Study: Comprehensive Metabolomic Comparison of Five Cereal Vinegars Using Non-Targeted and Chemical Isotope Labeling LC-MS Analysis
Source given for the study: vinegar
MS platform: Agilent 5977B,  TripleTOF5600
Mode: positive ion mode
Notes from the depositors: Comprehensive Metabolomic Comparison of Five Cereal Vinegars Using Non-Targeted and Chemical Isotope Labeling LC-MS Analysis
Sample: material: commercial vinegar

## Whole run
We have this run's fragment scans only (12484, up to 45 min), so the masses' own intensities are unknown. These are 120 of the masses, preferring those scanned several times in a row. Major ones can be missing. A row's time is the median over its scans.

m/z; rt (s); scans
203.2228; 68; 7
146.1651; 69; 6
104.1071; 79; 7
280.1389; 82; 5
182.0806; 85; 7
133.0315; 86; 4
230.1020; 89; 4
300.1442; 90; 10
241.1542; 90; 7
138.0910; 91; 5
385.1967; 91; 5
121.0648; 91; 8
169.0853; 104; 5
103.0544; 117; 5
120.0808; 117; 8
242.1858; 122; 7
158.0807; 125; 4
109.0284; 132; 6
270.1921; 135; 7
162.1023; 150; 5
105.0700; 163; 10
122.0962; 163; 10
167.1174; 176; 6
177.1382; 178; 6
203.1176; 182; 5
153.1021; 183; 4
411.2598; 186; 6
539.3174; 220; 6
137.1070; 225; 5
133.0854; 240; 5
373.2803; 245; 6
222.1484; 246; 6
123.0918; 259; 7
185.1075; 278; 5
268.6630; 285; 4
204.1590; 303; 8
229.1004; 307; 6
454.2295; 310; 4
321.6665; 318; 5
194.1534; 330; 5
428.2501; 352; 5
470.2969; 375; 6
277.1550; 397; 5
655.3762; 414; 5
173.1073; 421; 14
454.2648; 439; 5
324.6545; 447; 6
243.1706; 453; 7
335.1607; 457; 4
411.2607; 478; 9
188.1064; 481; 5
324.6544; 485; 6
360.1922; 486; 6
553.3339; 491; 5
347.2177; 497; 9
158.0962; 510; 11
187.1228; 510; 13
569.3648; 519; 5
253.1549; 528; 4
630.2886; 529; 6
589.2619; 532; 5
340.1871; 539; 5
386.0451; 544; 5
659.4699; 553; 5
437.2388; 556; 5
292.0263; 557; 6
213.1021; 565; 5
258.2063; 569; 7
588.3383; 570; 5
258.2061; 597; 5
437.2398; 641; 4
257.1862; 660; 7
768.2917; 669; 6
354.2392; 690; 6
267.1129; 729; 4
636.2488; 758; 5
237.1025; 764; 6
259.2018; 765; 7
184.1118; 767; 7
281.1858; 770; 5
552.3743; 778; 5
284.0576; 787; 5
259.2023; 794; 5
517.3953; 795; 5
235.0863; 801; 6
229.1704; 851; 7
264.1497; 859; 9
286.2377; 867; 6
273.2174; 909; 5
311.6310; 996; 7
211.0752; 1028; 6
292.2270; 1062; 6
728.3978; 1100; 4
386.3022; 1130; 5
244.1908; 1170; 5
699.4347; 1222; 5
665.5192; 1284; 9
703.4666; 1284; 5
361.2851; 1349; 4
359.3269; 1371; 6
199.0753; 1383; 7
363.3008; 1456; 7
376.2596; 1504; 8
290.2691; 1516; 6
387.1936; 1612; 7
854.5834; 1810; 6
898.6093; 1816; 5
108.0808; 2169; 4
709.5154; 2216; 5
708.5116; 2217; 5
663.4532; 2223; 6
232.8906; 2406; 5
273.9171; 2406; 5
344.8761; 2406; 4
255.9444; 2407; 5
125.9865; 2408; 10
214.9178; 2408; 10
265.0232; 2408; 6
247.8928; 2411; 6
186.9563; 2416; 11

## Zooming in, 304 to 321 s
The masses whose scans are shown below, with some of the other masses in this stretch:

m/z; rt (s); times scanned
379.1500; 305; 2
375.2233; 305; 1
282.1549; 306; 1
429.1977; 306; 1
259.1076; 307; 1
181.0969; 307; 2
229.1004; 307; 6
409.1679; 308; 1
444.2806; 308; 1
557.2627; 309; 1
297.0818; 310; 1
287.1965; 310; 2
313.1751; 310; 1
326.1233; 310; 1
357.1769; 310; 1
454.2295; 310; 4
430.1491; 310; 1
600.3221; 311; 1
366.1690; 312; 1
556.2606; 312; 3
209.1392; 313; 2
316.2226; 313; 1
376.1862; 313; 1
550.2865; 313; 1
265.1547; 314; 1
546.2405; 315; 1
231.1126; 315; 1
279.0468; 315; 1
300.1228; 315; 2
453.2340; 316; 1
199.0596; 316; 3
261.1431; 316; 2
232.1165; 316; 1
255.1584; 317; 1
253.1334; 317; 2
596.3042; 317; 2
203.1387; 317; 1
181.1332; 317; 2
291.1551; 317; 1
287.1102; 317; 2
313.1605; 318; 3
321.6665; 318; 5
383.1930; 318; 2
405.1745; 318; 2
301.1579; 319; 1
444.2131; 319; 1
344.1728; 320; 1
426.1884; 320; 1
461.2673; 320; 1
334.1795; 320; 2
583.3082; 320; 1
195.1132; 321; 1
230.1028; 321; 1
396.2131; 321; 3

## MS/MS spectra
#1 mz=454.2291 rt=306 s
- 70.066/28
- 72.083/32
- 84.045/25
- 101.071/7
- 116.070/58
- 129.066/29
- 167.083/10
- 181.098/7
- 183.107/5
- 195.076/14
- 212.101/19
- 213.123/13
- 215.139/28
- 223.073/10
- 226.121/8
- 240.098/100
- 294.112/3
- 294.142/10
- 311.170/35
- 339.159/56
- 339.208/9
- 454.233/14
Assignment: Ion C20H32N5O7+, likely [M+H]+ of C20H31N5O7; structure open. Likely class: Polypeptides.
Chance of each structure for C20H31N5O7 [M+H]+: CC(C)C(NC(=O)C(CCC(N)=O)NC(=O)C1CCC(=O)N1)C(=O)N1CCCC1C(=O)O (in silico) (17%) | not listed (83%)
Assigned peaks: 70.066 C4H8N+ | 84.045 C4H6NO+ | 101.071 C4H9N2O+ | 116.070 C5H10NO2+ | 129.066 C5H9N2O2+ | 167.083 C8H11N2O2+ | 181.098 C9H13N2O2+ | 195.076 C9H11N2O3+ | 213.123 C10H17N2O3+ | 215.139 C10H19N2O3+ | 223.073 C10H11N2O4+ | 240.098 C10H14N3O4+ | 294.142 C9H20N5O6+ (C11H12O lost) | 311.170 C14H23N4O4+ (C6H9NO3 lost) | 339.159 C19H21N3O3+• | 454.233 precursor

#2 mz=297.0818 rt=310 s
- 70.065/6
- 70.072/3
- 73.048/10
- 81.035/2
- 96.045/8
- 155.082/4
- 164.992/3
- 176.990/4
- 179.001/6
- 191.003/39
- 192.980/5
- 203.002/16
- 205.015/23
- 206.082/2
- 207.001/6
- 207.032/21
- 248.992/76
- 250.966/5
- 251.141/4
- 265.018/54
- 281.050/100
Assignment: Reads as siloxane background ion.

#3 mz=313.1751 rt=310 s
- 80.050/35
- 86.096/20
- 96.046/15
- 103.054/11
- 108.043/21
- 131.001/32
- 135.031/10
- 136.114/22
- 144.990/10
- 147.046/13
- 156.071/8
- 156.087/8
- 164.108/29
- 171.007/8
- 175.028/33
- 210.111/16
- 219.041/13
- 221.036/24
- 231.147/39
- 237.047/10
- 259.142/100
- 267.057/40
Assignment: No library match. No formula scored well. By mass alone: 164.108 C10H14NO+, 86.096 C5H12N+, 80.050 C5H6N+. Possible markers: 86.096 (leucine or isoleucine immonium).

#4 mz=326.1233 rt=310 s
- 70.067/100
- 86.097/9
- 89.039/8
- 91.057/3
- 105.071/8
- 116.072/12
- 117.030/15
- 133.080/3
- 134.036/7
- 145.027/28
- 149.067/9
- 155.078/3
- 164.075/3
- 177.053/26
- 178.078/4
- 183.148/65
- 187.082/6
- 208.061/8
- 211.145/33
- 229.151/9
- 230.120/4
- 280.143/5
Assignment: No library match. No formula scored well. By mass alone: 116.072 C5H10NO2+, 105.071 C8H9+, 89.039 C7H5+, 86.097 C5H12N+.

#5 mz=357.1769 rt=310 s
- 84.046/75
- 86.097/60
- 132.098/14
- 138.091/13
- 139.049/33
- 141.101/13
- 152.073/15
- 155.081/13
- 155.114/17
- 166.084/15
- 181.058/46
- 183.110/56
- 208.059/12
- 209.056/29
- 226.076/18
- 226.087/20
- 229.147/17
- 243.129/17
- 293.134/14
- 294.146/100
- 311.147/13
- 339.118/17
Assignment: Ion C15H25N4O6+, likely [M+H]+ of C15H24N4O6; structure open.
Assigned peaks: 86.097 C5H12N+ | 138.091 C8H12NO+ | 155.081 C7H11N2O2+ | 183.110 C4H15N4O4+ (C11H10O2 lost) | 209.056 C9H9N2O4+ (C6H16N2O2 lost) | 226.087 C14H12NO2+ | 243.129 C6H19N4O6+ (C9H6 lost) | 294.146 C14H20N3O4+ (CH5NO2 lost) | 311.147 C14H21N3O5+•

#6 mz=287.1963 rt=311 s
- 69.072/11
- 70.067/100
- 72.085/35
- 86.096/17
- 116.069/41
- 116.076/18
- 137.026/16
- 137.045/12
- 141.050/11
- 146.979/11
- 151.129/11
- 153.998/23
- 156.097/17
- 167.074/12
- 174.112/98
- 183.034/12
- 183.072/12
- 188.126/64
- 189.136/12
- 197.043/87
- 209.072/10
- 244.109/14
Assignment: Ion C14H27N2O4+, likely [M+H]+ of C14H26N2O4; structure open. Much of the strong signal is not assigned to this ion.

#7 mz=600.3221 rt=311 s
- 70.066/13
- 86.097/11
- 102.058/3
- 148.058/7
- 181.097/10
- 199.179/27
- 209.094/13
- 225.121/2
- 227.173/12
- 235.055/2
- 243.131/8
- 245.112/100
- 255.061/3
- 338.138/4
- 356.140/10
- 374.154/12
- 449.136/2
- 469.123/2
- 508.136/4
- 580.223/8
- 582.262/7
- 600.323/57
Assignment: Ion C27H46N5O10+, likely [M+H]+ of C27H45N5O10; structure open. Likely class: Polypeptides.
Assigned peaks: 70.066 C4H8N+ | 86.097 C5H12N+ | 181.097 C9H13N2O2+ | 209.094 C10H13N2O3+ | 243.131 C6H19N4O6+ | 245.112 C10H17N2O5+ | 356.140 C10H22N5O9+ | 600.323 precursor

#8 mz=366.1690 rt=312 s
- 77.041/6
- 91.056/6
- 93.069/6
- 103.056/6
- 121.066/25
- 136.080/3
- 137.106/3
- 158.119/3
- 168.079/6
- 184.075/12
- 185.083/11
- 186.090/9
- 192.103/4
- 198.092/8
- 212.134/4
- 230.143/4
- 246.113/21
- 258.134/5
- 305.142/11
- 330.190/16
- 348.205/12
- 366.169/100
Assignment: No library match. No formula scored well. By mass alone: 158.119 C8H16NO2+, 121.066 C8H9O+, 93.069 C7H9+.

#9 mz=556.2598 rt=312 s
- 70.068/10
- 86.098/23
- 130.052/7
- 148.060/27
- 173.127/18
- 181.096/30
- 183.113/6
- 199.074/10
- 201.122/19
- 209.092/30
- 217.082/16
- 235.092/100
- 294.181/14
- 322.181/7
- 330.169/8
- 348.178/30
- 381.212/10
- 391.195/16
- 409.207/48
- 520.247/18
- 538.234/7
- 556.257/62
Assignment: Ion C24H38N5O10+, likely [M+H]+ of C24H37N5O10; structure open. Likely class: Polypeptides.
Assigned peaks: 148.060 C5H10NO4+ | 183.113 C9H15N2O2+ | 209.092 C10H13N2O3+ | 217.082 C8H13N2O5+ | 235.092 C8H15N2O6+ | 294.181 C15H24N3O3+ | 322.181 C21H24NO2+ | 330.169 C19H24NO4+ | 556.257 precursor

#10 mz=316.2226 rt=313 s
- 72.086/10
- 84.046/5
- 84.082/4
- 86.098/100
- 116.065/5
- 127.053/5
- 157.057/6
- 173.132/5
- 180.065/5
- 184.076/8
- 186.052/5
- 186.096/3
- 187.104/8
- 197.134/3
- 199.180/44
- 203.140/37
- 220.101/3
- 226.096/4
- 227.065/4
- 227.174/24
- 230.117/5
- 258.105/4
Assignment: Best ion formula, uncertain: C15H30N3O4+. This spectrum alone may not be enough to confirm it.

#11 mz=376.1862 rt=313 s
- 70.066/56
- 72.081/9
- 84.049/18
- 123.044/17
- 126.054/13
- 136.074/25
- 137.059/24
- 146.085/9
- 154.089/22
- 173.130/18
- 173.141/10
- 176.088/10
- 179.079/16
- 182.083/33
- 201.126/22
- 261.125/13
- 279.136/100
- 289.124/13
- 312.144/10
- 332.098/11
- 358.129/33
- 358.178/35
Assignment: Best ion formula, uncertain: C19H26N3O5+.
Chance of each structure for C19H25N3O5 [M+H]+: Pro-Pro-Tyr, O=C(O)C(Cc1ccc(O)cc1)NC(=O)C1CCCN1C(=O)C1CCCN1 (20%) | not listed (80%)
Assigned peaks: 70.066 C4H8N+ | 72.081 C4H10N+ | 123.044 C7H7O2+ | 126.054 C6H8NO2+ | 137.059 C8H9O2+ | 173.130 C8H17N2O2+ | 182.083 C12H10N2+• | 201.126 C12H15N3+• | 261.125 C14H17N2O3+ (C5H9NO2 lost) | 358.178 C19H24N3O4+ (H2O lost)

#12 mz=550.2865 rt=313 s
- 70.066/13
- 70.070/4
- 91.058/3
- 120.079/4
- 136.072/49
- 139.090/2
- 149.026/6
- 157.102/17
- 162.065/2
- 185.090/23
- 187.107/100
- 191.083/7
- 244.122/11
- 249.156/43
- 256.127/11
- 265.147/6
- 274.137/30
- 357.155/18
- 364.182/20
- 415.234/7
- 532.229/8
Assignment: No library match. No formula scored well. By mass alone: 157.102 C12H13+, 70.066 C4H8N+.

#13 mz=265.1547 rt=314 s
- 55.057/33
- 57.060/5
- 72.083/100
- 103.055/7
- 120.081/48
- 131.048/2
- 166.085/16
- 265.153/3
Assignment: Best ion formula, uncertain: C14H21N2O3+. This ion alone may not settle the call. Much of the strong signal is not assigned to this ion.

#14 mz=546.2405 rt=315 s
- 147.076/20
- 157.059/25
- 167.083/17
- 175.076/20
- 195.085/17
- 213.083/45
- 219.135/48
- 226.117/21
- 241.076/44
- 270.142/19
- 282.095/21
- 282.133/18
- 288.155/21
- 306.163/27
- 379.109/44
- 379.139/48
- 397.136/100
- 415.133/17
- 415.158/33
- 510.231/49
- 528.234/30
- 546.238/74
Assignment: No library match. No formula scored well.

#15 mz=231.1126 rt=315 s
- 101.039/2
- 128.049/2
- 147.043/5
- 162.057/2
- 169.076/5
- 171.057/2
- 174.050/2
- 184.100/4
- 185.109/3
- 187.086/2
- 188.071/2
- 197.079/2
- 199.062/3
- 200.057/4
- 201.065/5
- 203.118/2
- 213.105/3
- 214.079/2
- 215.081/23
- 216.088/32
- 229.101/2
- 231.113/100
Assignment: Ion formula C13H15N2O2+; adduct and structure open.
Assigned peaks: 101.039 C8H5+ (C5H10N2O2 lost) | 128.049 C9H6N+ (C4H9NO2 lost) | 147.043 C9H7O2+ (C4H8N2 lost) | 169.076 C11H9N2+ (C2H6O2 lost) | 184.100 C12H12N2+• | 187.086 C11H11N2O+ (C2H4O lost) | 188.071 C11H10NO2+ (C2H5N lost) | 199.062 C12H9NO2+• | 201.065 C11H9N2O2+ (C2H6 lost) | 203.118 C12H15N2O+ (CO lost) | 215.081 C12H11N2O2+ (CH4 lost) | 216.088 C12H12N2O2+• | 231.113 precursor

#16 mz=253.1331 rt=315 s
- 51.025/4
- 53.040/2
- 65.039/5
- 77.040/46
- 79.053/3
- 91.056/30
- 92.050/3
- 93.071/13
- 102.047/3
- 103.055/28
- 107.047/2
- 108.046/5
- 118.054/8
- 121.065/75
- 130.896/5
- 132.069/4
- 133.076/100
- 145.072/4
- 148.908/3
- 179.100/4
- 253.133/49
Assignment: Ion formula C16H17N2O+; adduct and structure open.
Assigned peaks: 65.039 C5H5+ (C11H12N2O lost) | 93.071 C7H9+ (C9H8N2O lost) | 103.055 C8H7+ (C8H10N2O lost) | 121.065 C8H9O+ (C8H8N2 lost) | 133.076 C8H9N2+ (C8H8O lost) | 253.133 precursor

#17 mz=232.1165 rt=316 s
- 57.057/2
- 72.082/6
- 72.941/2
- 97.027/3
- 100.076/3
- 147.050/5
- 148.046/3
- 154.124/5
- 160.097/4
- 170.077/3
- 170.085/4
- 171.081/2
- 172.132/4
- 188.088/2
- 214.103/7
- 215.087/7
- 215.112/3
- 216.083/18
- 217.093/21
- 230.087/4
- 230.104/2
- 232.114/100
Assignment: Ion formula C13H15N2O2+; adduct and structure open. What was isolated is the M+1 isotope of that ion.

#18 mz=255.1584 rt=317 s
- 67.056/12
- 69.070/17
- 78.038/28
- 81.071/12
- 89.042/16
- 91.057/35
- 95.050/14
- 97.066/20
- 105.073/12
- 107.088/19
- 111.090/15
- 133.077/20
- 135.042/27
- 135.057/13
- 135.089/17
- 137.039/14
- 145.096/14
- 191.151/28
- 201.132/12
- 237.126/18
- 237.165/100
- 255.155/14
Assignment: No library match. No formula scored well. By mass alone: 95.050 C6H7O+, 81.071 C6H9+, 69.070 C5H9+.

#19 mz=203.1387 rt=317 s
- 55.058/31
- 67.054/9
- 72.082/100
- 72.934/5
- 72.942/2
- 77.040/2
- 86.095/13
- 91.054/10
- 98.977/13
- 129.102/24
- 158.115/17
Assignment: Ion C9H19N2O3+, likely [M+H]+ of C9H18N2O3; structure open.
Assigned peaks: 67.054 C5H7+ (C4H12N2O3 lost) | 72.082 C4H10N+ (C5H9NO3 lost) | 91.054 C7H7+ | 129.102 C6H13N2O+ (C3H6O2 lost)

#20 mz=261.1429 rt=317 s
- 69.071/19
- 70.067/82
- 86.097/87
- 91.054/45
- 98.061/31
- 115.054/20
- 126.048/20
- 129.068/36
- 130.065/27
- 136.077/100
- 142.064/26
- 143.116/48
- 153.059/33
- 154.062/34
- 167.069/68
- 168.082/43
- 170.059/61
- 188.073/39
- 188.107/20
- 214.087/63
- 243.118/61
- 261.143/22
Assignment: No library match. No formula scored well. By mass alone: 130.065 C9H8N+, 91.054 C7H7+, 86.097 C5H12N+, 69.071 C5H9+. Possible markers: 130.065 (indole methylene), 91.054 (benzyl or tropylium), 86.097 (leucine or isoleucine immonium).

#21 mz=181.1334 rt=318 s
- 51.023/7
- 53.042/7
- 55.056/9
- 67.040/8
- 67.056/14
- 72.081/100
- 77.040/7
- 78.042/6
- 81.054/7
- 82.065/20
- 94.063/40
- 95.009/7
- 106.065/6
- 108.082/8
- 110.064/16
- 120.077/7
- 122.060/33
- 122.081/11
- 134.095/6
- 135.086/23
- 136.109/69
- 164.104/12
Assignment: Best ion formula, uncertain: C10H17N2O+. This spectrum alone may not be enough to confirm it. Much of the strong signal is not assigned to this ion.

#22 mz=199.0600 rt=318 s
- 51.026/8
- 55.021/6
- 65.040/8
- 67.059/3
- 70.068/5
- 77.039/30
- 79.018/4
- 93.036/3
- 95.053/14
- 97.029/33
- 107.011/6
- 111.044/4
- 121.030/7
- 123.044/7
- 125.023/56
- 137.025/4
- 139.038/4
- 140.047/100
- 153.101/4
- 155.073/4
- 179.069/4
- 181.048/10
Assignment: Level 3: C9H10O5 | [M+H]+ | Syringic acid or isomer | COc1cc(C(=O)O)cc(OC)c1O. Belongs to Benzene and substituted derivatives.
Assigned peaks: 77.039 C6H5+ (C3H6O5 lost) | 97.029 C5H5O2+ (C4H6O3 lost) | 111.044 C6H7O2+ (C3H4O3 lost) | 123.044 C7H7O2+ (C2H4O3 lost) | 125.023 C6H5O3+ (C3H6O2 lost) | 140.047 C7H8O3+•

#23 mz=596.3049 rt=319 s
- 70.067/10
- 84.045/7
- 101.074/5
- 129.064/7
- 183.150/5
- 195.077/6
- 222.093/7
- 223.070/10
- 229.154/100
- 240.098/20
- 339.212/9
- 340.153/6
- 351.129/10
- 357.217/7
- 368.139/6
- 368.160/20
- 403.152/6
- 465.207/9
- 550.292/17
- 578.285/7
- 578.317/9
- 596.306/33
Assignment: Ion C26H42N7O9+, likely [M+H]+ of C26H41N7O9; structure open. Likely class: Polypeptides.
Assigned peaks: 84.045 C4H6NO+ | 183.150 C10H19N2O+ | 195.077 C9H11N2O3+ | 222.093 C15H12NO+ | 229.154 C11H21N2O3+ | 340.153 C20H22NO4+ | 351.129 C15H19N4O6+ | 357.217 C21H29N2O3+ | 368.139 C11H22N5O9+ | 465.207 C20H29N6O7+ (C6H13NO2 lost) | 596.306 precursor

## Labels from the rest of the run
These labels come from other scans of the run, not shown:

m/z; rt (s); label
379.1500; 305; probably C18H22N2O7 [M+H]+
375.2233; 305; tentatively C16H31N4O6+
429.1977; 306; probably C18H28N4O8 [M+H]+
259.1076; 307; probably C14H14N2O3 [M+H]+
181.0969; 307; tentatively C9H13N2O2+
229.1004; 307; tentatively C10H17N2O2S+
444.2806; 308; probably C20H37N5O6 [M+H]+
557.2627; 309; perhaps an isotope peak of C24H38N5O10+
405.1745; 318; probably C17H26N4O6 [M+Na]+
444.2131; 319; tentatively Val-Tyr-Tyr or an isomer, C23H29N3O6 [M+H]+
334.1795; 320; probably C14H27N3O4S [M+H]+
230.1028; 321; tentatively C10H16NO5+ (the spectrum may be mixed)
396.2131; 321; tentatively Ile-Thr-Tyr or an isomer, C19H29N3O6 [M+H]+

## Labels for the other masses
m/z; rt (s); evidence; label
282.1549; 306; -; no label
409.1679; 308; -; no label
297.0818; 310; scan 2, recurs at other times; probably a siloxane background ion (perhaps background, or a peak's tail)
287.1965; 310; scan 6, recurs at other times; probably C14H26N2O4 [M+H]+ (the spectrum may be mixed) (perhaps background, or a peak's tail)
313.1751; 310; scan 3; no label
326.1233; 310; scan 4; no label
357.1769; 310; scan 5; probably C15H24N4O6 [M+H]+
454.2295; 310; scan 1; probably C20H31N5O7 [M+H]+
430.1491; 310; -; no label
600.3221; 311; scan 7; probably C27H45N5O10 [M+H]+
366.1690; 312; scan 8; no label
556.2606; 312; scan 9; probably C24H37N5O10 [M+H]+
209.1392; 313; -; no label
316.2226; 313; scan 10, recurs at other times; tentatively C15H30N3O4+ (perhaps background, or a peak's tail)
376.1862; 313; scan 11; tentatively C19H26N3O5+
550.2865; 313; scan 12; no label
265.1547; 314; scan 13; tentatively C14H21N2O3+ (the spectrum may be mixed)
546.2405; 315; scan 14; no label
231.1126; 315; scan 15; C13H15N2O2+
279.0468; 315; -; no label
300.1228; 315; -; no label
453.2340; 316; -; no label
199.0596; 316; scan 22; tentatively Syringic acid or an isomer, C9H10O5 [M+H]+
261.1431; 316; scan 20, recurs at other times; no label (perhaps background, or a peak's tail)
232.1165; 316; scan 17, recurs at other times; perhaps an isotope peak of C13H15N2O2+ (perhaps background, or a peak's tail)
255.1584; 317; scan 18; no label
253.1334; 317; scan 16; C16H17N2O+
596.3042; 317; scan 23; probably C26H41N7O9 [M+H]+
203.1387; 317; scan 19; probably C9H18N2O3 [M+H]+
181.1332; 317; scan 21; tentatively C10H17N2O+ (the spectrum may be mixed)
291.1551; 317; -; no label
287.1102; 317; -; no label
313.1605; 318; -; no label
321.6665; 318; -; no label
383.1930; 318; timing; probably [M+H]+ of the molecule that gives 405.1745 (C17H26N4O6)
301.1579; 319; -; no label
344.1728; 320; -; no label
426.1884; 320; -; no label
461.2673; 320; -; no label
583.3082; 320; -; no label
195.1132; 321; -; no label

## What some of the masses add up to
- At 318 s, 2 masses probably come from one molecule, C17H26N4O6: 405.1745 [M+Na]+ and 383.1930 [M+H]+.